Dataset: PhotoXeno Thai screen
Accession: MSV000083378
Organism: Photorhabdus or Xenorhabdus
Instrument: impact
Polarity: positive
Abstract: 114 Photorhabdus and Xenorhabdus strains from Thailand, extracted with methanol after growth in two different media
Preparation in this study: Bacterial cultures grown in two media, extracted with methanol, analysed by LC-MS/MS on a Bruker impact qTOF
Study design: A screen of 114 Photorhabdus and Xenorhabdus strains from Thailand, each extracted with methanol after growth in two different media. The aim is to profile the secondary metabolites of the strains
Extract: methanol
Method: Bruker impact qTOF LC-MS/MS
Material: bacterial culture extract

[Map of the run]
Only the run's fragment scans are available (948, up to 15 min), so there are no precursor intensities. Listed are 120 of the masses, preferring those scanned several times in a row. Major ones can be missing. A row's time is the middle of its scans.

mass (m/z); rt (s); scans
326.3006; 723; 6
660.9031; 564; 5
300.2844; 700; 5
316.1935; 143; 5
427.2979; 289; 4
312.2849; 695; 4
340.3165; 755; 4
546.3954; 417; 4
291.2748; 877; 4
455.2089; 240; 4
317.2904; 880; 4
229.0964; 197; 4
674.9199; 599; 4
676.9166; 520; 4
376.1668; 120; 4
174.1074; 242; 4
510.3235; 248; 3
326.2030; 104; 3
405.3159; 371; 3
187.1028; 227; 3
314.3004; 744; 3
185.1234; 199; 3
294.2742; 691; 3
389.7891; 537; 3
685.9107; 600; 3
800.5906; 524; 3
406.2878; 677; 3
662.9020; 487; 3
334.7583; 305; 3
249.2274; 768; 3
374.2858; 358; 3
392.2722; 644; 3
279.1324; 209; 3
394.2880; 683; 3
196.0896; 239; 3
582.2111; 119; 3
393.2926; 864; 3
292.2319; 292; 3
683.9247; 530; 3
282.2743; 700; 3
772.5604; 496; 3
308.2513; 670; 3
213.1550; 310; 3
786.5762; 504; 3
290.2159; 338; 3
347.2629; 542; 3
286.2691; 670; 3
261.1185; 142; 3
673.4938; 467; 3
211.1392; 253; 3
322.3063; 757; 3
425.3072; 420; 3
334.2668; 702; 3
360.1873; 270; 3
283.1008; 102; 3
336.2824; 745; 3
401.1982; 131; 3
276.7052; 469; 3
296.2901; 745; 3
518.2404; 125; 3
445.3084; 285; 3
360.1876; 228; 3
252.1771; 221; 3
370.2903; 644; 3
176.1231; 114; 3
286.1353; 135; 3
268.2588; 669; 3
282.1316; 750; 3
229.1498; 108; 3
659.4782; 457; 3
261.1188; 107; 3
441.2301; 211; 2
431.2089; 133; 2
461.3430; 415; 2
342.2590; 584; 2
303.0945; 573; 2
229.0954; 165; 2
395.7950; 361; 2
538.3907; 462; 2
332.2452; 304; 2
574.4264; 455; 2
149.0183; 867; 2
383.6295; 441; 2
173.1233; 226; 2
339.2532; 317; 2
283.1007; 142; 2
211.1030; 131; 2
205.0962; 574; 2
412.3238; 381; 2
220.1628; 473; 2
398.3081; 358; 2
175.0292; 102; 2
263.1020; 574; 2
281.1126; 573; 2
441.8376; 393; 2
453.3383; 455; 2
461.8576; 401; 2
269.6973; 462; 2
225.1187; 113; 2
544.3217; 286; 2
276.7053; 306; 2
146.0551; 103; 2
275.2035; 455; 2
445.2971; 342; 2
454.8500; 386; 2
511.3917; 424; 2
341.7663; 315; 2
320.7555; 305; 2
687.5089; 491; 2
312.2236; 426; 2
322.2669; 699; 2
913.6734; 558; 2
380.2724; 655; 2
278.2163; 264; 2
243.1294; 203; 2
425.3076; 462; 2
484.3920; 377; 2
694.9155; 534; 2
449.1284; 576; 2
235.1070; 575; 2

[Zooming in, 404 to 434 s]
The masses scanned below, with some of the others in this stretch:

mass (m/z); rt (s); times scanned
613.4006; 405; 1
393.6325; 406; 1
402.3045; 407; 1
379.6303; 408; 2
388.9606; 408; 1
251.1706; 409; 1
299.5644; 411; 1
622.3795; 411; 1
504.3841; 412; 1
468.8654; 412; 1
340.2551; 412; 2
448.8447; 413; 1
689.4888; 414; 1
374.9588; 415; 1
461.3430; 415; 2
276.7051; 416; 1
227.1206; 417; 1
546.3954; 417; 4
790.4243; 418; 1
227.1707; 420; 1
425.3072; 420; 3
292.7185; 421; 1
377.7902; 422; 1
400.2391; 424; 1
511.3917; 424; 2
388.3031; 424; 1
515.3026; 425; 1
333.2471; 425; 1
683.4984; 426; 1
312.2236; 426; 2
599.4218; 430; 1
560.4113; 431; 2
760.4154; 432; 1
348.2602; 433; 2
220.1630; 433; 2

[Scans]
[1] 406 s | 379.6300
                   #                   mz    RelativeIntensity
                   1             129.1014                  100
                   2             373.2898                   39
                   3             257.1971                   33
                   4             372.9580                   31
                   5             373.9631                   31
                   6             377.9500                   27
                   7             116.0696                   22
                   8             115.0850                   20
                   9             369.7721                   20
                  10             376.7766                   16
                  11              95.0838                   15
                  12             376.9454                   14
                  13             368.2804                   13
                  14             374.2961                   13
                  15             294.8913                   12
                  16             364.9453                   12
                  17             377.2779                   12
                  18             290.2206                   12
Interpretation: Low-mass fragments fit 116.0696 C5H10NO2+, 115.0850 C5H11N2O+.

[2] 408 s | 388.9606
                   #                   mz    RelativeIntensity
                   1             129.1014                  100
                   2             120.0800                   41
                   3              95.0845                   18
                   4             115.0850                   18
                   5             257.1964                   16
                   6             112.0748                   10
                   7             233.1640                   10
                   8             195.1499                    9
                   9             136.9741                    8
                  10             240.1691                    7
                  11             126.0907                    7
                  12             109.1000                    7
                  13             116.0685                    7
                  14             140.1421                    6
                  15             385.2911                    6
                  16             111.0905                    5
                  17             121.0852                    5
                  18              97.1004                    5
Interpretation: Low-mass fragments fit 140.1421 C9H18N+, 116.0685 C5H10NO2+, 115.0850 C5H11N2O+, 97.1004 C7H13+.

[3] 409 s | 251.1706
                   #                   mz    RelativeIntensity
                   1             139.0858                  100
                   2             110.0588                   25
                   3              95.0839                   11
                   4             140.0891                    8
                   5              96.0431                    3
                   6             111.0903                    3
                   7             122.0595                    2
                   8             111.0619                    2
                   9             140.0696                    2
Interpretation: Tentative formulas, best first: C9H23N4O4+ 0.25.

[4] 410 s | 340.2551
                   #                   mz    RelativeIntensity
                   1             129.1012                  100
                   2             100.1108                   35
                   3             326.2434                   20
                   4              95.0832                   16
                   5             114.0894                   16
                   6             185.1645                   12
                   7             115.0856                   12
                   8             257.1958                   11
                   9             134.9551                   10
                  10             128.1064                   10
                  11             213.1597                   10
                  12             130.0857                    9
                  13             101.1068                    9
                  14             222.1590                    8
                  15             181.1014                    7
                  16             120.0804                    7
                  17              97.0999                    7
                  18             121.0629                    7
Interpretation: Tentative formulas, best first: C18H34N3O3+ 0.11. Low-mass fragments fit 115.0856 C5H11N2O+, 101.1068 C5H13N2+, 100.1108 C6H14N+, 97.0999 C7H13+.

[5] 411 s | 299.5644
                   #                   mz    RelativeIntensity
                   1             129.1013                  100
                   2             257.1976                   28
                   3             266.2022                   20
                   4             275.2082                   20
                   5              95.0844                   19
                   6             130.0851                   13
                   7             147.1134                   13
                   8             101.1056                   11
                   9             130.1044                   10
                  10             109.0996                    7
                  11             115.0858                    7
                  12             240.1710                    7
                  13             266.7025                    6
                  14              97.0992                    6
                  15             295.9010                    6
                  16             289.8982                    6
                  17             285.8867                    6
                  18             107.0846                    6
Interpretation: Low-mass fragments fit 97.0992 C7H13+.

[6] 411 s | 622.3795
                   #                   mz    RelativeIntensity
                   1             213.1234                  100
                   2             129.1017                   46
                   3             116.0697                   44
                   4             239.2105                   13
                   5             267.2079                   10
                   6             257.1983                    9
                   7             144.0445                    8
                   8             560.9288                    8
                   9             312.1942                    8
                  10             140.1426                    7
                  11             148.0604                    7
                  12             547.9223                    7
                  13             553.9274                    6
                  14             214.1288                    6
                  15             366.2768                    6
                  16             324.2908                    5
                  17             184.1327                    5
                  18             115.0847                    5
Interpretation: Low-mass fragments fit 140.1426 C9H18N+, 116.0697 C5H10NO2+.

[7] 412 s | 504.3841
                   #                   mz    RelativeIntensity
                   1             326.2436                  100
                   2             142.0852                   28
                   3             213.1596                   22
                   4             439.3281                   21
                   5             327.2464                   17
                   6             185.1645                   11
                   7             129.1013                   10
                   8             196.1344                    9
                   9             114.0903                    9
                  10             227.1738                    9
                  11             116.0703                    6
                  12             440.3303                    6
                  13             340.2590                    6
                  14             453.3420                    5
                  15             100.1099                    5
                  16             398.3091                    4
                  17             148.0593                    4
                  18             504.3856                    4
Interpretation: Low-mass fragments fit 116.0703 C5H10NO2+, 100.1099 C6H14N+.

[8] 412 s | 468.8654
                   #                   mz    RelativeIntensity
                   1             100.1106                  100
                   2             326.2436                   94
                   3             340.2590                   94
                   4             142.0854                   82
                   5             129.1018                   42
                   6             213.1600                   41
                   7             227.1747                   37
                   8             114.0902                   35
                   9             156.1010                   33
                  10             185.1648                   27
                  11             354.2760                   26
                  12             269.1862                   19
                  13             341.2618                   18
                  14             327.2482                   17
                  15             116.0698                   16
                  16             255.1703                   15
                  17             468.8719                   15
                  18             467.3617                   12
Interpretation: Low-mass fragments fit 116.0698 C5H10NO2+, 100.1106 C6H14N+.

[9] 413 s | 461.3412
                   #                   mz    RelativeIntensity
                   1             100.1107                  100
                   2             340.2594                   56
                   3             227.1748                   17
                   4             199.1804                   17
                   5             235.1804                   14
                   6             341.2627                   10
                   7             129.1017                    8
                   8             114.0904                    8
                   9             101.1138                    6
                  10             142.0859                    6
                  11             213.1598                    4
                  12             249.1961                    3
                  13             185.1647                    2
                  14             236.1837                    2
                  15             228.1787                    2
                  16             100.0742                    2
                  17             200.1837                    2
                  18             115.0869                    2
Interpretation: Likely formula C26H44N4O3 ([M+H]+, ion C26H45N4O3+). Confidence 0.81.
Peaks:
m/z 235.1804 C14H23N2O+
m/z 227.1748 C12H23N2O2+
m/z 199.1804 C11H23N2O+
m/z 142.0859 C7H12NO2+
m/z 114.0904 C6H12NO+
m/z 100.1107 C6H14N+

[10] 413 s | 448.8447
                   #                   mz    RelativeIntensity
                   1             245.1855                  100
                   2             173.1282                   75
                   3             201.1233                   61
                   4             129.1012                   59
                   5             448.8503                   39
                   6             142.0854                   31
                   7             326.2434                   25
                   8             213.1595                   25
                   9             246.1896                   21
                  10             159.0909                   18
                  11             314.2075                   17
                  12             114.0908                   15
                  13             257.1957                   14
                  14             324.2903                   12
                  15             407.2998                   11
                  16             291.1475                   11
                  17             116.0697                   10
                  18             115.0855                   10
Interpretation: Low-mass fragments fit 116.0697 C5H10NO2+, 115.0855 C5H11N2O+.

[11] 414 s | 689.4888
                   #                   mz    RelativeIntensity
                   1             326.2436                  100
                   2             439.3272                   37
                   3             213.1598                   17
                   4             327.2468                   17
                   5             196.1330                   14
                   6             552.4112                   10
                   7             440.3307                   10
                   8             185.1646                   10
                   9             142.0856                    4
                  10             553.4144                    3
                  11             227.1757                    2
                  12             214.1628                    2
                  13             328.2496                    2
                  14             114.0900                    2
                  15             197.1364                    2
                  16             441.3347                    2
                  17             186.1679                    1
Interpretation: Likely formula C37H64N6O6 ([M+H]+, ion C37H65N6O6+). Confidence 0.71.
Ranked candidates for C37H64N6O6 [M+H]+:
CNC(C(=O)NC(C(=O)N(C)C(C(=O)N(C)C(C(=O)N(C)C(C(=O)NCCc1ccc(O)cc1)C(C)C)C(C)C)C(C)C)C(C)C)C(C)C: 8%
CNC(C(=O)NC(C(=O)N(C)C(C(=O)N(C)C(C(=O)N(C)C(C(=O)NCC(O)c1ccccc1)C(C)C)C(C)C)C(C)C)C(C)C)C(C)C: 7%
CNC(C(=O)NC(C(=O)N(C)C(C(=O)N(C)C(C(=O)N(C)C(C(=O)NCCc1ccccc1O)C(C)C)C(C)C)C(C)C)C(C)C)C(C)C (in silico): 5%
CNC(C(=O)NC(C(=O)N(C)C(C(=O)N(C)C(C(=O)N(C)C(C(=O)NCCc1cccc(O)c1)C(C)C)C(C)C)C(C)C)C(C)C)C(C)C (in silico): 3%
something else: 77%
Peaks:
m/z 213.1598 C11H21N2O2+
m/z 196.1330 C11H18NO2+
m/z 185.1646 C10H21N2O+
m/z 142.0856 C7H12NO2+

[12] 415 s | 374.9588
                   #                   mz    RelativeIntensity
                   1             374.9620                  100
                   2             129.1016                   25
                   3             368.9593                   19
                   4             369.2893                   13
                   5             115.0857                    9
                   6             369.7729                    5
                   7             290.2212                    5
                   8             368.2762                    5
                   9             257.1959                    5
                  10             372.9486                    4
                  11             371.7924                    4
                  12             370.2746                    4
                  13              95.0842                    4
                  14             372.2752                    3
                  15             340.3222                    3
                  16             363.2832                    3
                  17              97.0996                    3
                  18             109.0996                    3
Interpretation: Low-mass fragments fit 115.0857 C5H11N2O+, 97.0996 C7H13+.

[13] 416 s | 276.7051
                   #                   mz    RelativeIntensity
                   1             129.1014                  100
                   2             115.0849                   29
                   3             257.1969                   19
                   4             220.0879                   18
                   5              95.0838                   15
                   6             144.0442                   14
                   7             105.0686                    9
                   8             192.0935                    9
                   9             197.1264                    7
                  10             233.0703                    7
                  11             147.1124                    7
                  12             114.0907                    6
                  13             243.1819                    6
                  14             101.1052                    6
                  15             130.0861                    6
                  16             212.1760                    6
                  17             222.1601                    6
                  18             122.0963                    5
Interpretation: No annotation.

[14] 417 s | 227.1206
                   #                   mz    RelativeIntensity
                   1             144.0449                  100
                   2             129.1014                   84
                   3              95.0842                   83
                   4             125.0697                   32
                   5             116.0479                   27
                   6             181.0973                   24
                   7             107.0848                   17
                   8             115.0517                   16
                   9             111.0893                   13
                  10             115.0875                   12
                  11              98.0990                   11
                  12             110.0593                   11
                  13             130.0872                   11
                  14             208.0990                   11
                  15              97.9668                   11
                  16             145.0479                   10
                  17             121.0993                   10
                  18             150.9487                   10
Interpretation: Low-mass fragments fit 115.0875 C5H11N2O+.

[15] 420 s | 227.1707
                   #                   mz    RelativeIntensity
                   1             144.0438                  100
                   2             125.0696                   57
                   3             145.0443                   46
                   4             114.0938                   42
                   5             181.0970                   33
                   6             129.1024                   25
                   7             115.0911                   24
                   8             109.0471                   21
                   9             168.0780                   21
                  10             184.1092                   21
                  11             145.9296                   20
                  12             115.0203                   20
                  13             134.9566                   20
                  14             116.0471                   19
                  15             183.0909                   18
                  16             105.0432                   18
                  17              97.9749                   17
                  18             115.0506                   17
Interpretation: No annotation.

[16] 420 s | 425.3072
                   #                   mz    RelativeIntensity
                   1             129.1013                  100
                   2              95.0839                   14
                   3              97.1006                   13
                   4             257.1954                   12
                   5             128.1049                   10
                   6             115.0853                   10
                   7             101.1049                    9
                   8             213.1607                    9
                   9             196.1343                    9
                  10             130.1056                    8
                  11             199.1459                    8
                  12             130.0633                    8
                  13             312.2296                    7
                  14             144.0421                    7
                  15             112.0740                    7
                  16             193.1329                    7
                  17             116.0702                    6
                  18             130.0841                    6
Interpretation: Low-mass fragments fit 116.0702 C5H10NO2+, 115.0853 C5H11N2O+, 101.1049 C5H13N2+, 97.1006 C7H13+.

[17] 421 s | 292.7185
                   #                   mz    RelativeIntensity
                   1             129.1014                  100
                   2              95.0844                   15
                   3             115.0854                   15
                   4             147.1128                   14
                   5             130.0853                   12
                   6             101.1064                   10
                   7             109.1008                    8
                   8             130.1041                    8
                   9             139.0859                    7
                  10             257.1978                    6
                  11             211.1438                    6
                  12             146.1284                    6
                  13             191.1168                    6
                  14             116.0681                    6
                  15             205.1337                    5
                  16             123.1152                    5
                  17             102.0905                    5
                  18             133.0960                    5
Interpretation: No confident match or formula.

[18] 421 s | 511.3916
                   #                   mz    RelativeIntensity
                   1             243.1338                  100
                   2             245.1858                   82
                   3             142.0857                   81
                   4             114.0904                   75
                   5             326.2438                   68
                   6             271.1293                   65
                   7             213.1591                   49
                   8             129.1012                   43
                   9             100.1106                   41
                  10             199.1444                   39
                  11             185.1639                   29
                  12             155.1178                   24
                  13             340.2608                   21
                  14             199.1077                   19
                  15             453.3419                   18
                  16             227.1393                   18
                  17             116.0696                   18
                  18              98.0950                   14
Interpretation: Low-mass fragments fit 116.0696 C5H10NO2+, 100.1106 C6H14N+, 98.0950 C6H12N+.

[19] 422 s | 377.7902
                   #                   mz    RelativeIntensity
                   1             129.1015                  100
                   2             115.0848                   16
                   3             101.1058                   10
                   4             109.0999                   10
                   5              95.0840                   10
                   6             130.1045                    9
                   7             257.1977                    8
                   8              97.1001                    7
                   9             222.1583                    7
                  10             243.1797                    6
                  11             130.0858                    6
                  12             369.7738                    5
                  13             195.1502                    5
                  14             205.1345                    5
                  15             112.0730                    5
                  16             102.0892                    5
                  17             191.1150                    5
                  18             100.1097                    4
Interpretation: Low-mass fragments fit 115.0848 C5H11N2O+, 101.1058 C5H13N2+, 97.1001 C7H13+.

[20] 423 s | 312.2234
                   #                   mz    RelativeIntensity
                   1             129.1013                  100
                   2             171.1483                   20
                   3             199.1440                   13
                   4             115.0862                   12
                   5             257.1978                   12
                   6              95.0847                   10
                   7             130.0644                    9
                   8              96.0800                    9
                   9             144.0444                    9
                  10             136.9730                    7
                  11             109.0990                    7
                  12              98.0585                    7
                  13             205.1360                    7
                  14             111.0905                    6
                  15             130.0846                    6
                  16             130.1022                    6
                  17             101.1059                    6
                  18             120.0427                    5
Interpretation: Low-mass fragments fit 115.0862 C5H11N2O+, 101.1059 C5H13N2+.

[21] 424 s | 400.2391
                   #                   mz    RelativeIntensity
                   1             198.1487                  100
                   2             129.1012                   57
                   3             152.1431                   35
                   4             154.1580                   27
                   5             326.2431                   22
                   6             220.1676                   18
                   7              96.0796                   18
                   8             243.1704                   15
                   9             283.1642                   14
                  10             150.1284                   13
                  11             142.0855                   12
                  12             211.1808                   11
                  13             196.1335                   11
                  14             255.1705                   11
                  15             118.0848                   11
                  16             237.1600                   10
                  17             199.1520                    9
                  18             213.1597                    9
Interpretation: Low-mass fragments fit 154.1580 C10H20N+, 152.1431 C10H18N+, 150.1284 C10H16N+, 118.0848 C5H12NO2+.

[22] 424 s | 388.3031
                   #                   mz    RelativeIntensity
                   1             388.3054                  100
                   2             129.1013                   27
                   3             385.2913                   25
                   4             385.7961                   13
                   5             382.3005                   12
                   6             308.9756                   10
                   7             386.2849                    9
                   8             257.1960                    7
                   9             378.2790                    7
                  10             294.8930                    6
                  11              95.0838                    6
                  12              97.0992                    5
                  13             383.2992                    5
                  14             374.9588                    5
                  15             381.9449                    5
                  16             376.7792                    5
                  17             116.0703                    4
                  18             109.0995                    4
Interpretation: Low-mass fragments fit 116.0703 C5H10NO2+, 97.0992 C7H13+.

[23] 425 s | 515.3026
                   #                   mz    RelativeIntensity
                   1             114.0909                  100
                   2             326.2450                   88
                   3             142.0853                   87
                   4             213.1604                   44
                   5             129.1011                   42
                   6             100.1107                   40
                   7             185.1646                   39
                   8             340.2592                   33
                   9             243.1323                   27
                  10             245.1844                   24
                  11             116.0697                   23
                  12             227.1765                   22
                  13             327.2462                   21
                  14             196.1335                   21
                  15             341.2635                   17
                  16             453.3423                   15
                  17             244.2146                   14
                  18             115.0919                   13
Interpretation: Low-mass fragments fit 116.0697 C5H10NO2+, 100.1107 C6H14N+.

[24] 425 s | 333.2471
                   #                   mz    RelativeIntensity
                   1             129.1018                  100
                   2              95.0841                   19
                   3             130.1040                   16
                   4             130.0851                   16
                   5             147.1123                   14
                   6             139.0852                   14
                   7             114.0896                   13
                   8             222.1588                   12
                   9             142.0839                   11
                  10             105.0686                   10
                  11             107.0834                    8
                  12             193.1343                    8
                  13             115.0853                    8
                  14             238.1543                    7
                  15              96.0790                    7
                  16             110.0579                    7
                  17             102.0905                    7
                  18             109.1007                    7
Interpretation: Low-mass fragments fit 115.0853 C5H11N2O+.

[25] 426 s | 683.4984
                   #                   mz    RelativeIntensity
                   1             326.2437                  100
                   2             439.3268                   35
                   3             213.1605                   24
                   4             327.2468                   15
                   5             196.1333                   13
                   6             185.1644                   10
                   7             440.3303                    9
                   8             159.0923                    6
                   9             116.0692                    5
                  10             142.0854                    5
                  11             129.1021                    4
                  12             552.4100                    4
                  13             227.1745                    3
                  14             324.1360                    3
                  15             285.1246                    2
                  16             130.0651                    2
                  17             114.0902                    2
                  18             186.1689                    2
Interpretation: Likely formula C35H66N6O7 ([M+H]+, ion C35H67N6O7+). Confidence 0.98. Class: Carboxylic acids and derivatives.
Ranked candidates for C35H66N6O7 [M+H]+:
CNC(C(=O)NC(C(=O)N(C)C(C(=O)N(C)C(C(=O)N(C)C(C(=O)N(C)C(C(=O)O)C(C)C)C(C)C)C(C)C)C(C)C)C(C)C)C(C)C (in silico): 19%
something else: 81%
Peaks:
m/z 439.3268 C23H43N4O4+
m/z 196.1333 C11H18NO2+
m/z 185.1644 C10H21N2O+
m/z 159.0923 C10H11N2+
m/z 142.0854 C7H12NO2+
m/z 116.0692 C5H10NO2+

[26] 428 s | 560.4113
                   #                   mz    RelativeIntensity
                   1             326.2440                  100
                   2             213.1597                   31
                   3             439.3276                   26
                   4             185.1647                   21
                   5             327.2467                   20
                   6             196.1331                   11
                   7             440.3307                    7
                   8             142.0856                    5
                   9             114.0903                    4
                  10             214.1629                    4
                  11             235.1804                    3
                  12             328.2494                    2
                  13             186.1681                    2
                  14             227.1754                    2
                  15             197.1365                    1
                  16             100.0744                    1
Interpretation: [M+H]+ of C31H53N5O4; a weak lead is CNC(C(=O)NC(C(=O)N(C)C(C(=O)N(C)C(C(=O)NCCc1ccccc1)C(C)C)C(C)C)C(C)C)C(C)C or something close to it. Confidence 0.55. Class: Carboxylic acids and derivatives.
Peaks:
m/z 213.1597 C11H21N2O2+
m/z 196.1331 C11H18NO2+
m/z 185.1647 C10H21N2O+
m/z 142.0856 C7H12NO2+
m/z 114.0903 C6H12NO+

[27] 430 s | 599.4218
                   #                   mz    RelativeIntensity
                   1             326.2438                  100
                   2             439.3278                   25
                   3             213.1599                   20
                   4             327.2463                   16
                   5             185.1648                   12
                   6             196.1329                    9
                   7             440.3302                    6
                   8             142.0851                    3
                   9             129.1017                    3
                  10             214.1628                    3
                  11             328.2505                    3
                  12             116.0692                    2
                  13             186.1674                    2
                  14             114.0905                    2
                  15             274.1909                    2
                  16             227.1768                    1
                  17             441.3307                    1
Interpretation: [M+H]+ of C33H54N6O4; a weak lead is Rhabdopeptide I, CNC(C(=O)NC(C(=O)N(C)C(C(=O)N(C)C(C(=O)NCCc1c[nH]c2ccccc12)C(C)C)C(C)C)C(C)C)C(C)C or something close to it. Confidence 0.53. Class: Carboxylic acids and derivatives.
Peaks:
m/z 213.1599 C11H21N2O2+
m/z 196.1329 C11H18NO2+
m/z 185.1648 C10H21N2O+

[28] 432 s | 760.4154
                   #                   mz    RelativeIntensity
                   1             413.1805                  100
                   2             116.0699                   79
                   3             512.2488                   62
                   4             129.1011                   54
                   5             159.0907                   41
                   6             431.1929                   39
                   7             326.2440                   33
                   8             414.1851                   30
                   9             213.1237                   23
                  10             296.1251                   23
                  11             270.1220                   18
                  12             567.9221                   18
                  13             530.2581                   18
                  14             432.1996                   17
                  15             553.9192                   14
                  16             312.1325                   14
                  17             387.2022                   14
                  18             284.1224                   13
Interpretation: Likely formula C37H57N7O10 ([M+H]+, ion C37H58N7O10+). A better scan would help confirm this. Confidence 0.72.
Peaks:
m/z 312.1325 C17H18N3O3+
m/z 270.1220 C15H16N3O2+
m/z 159.0907 C10H11N2+
m/z 116.0699 C5H10NO2+

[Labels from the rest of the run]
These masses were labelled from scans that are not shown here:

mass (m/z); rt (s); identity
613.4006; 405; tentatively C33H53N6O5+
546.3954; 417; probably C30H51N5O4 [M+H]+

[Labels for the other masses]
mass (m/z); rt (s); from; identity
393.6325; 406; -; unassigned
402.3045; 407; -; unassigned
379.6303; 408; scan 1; unassigned
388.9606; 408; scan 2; unassigned
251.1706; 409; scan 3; unassigned
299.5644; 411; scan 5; unassigned
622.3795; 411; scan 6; unassigned
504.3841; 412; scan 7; unassigned
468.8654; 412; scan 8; unassigned
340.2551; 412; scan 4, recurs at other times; unassigned (perhaps background, or a peak's tail)
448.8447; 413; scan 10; unassigned
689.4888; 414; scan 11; probably C37H64N6O6 [M+H]+
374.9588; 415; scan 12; unassigned
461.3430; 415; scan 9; probably C26H44N4O3 [M+H]+
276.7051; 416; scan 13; unassigned
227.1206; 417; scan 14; unassigned
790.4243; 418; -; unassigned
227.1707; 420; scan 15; unassigned
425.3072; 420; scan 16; unassigned
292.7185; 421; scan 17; unassigned
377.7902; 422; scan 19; unassigned
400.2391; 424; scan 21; unassigned
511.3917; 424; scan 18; unassigned
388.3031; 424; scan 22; unassigned
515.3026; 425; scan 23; unassigned
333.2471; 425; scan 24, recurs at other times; unassigned (perhaps background, or a peak's tail)
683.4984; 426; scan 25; probably C35H66N6O7 [M+H]+
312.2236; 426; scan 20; unassigned
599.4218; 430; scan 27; tentatively Rhabdopeptide I or an isomer, C33H54N6O4 [M+H]+
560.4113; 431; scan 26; tentatively CNC(C(=O)NC(C(=O)N(C)C(C(=O)N(C)C(C(=O)NCCc1ccccc1)C(C)C)C(C)C)C(C)C)C(C)C or an isomer, C31H53N5O4 [M+H]+
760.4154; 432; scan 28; probably C37H57N7O10 [M+H]+
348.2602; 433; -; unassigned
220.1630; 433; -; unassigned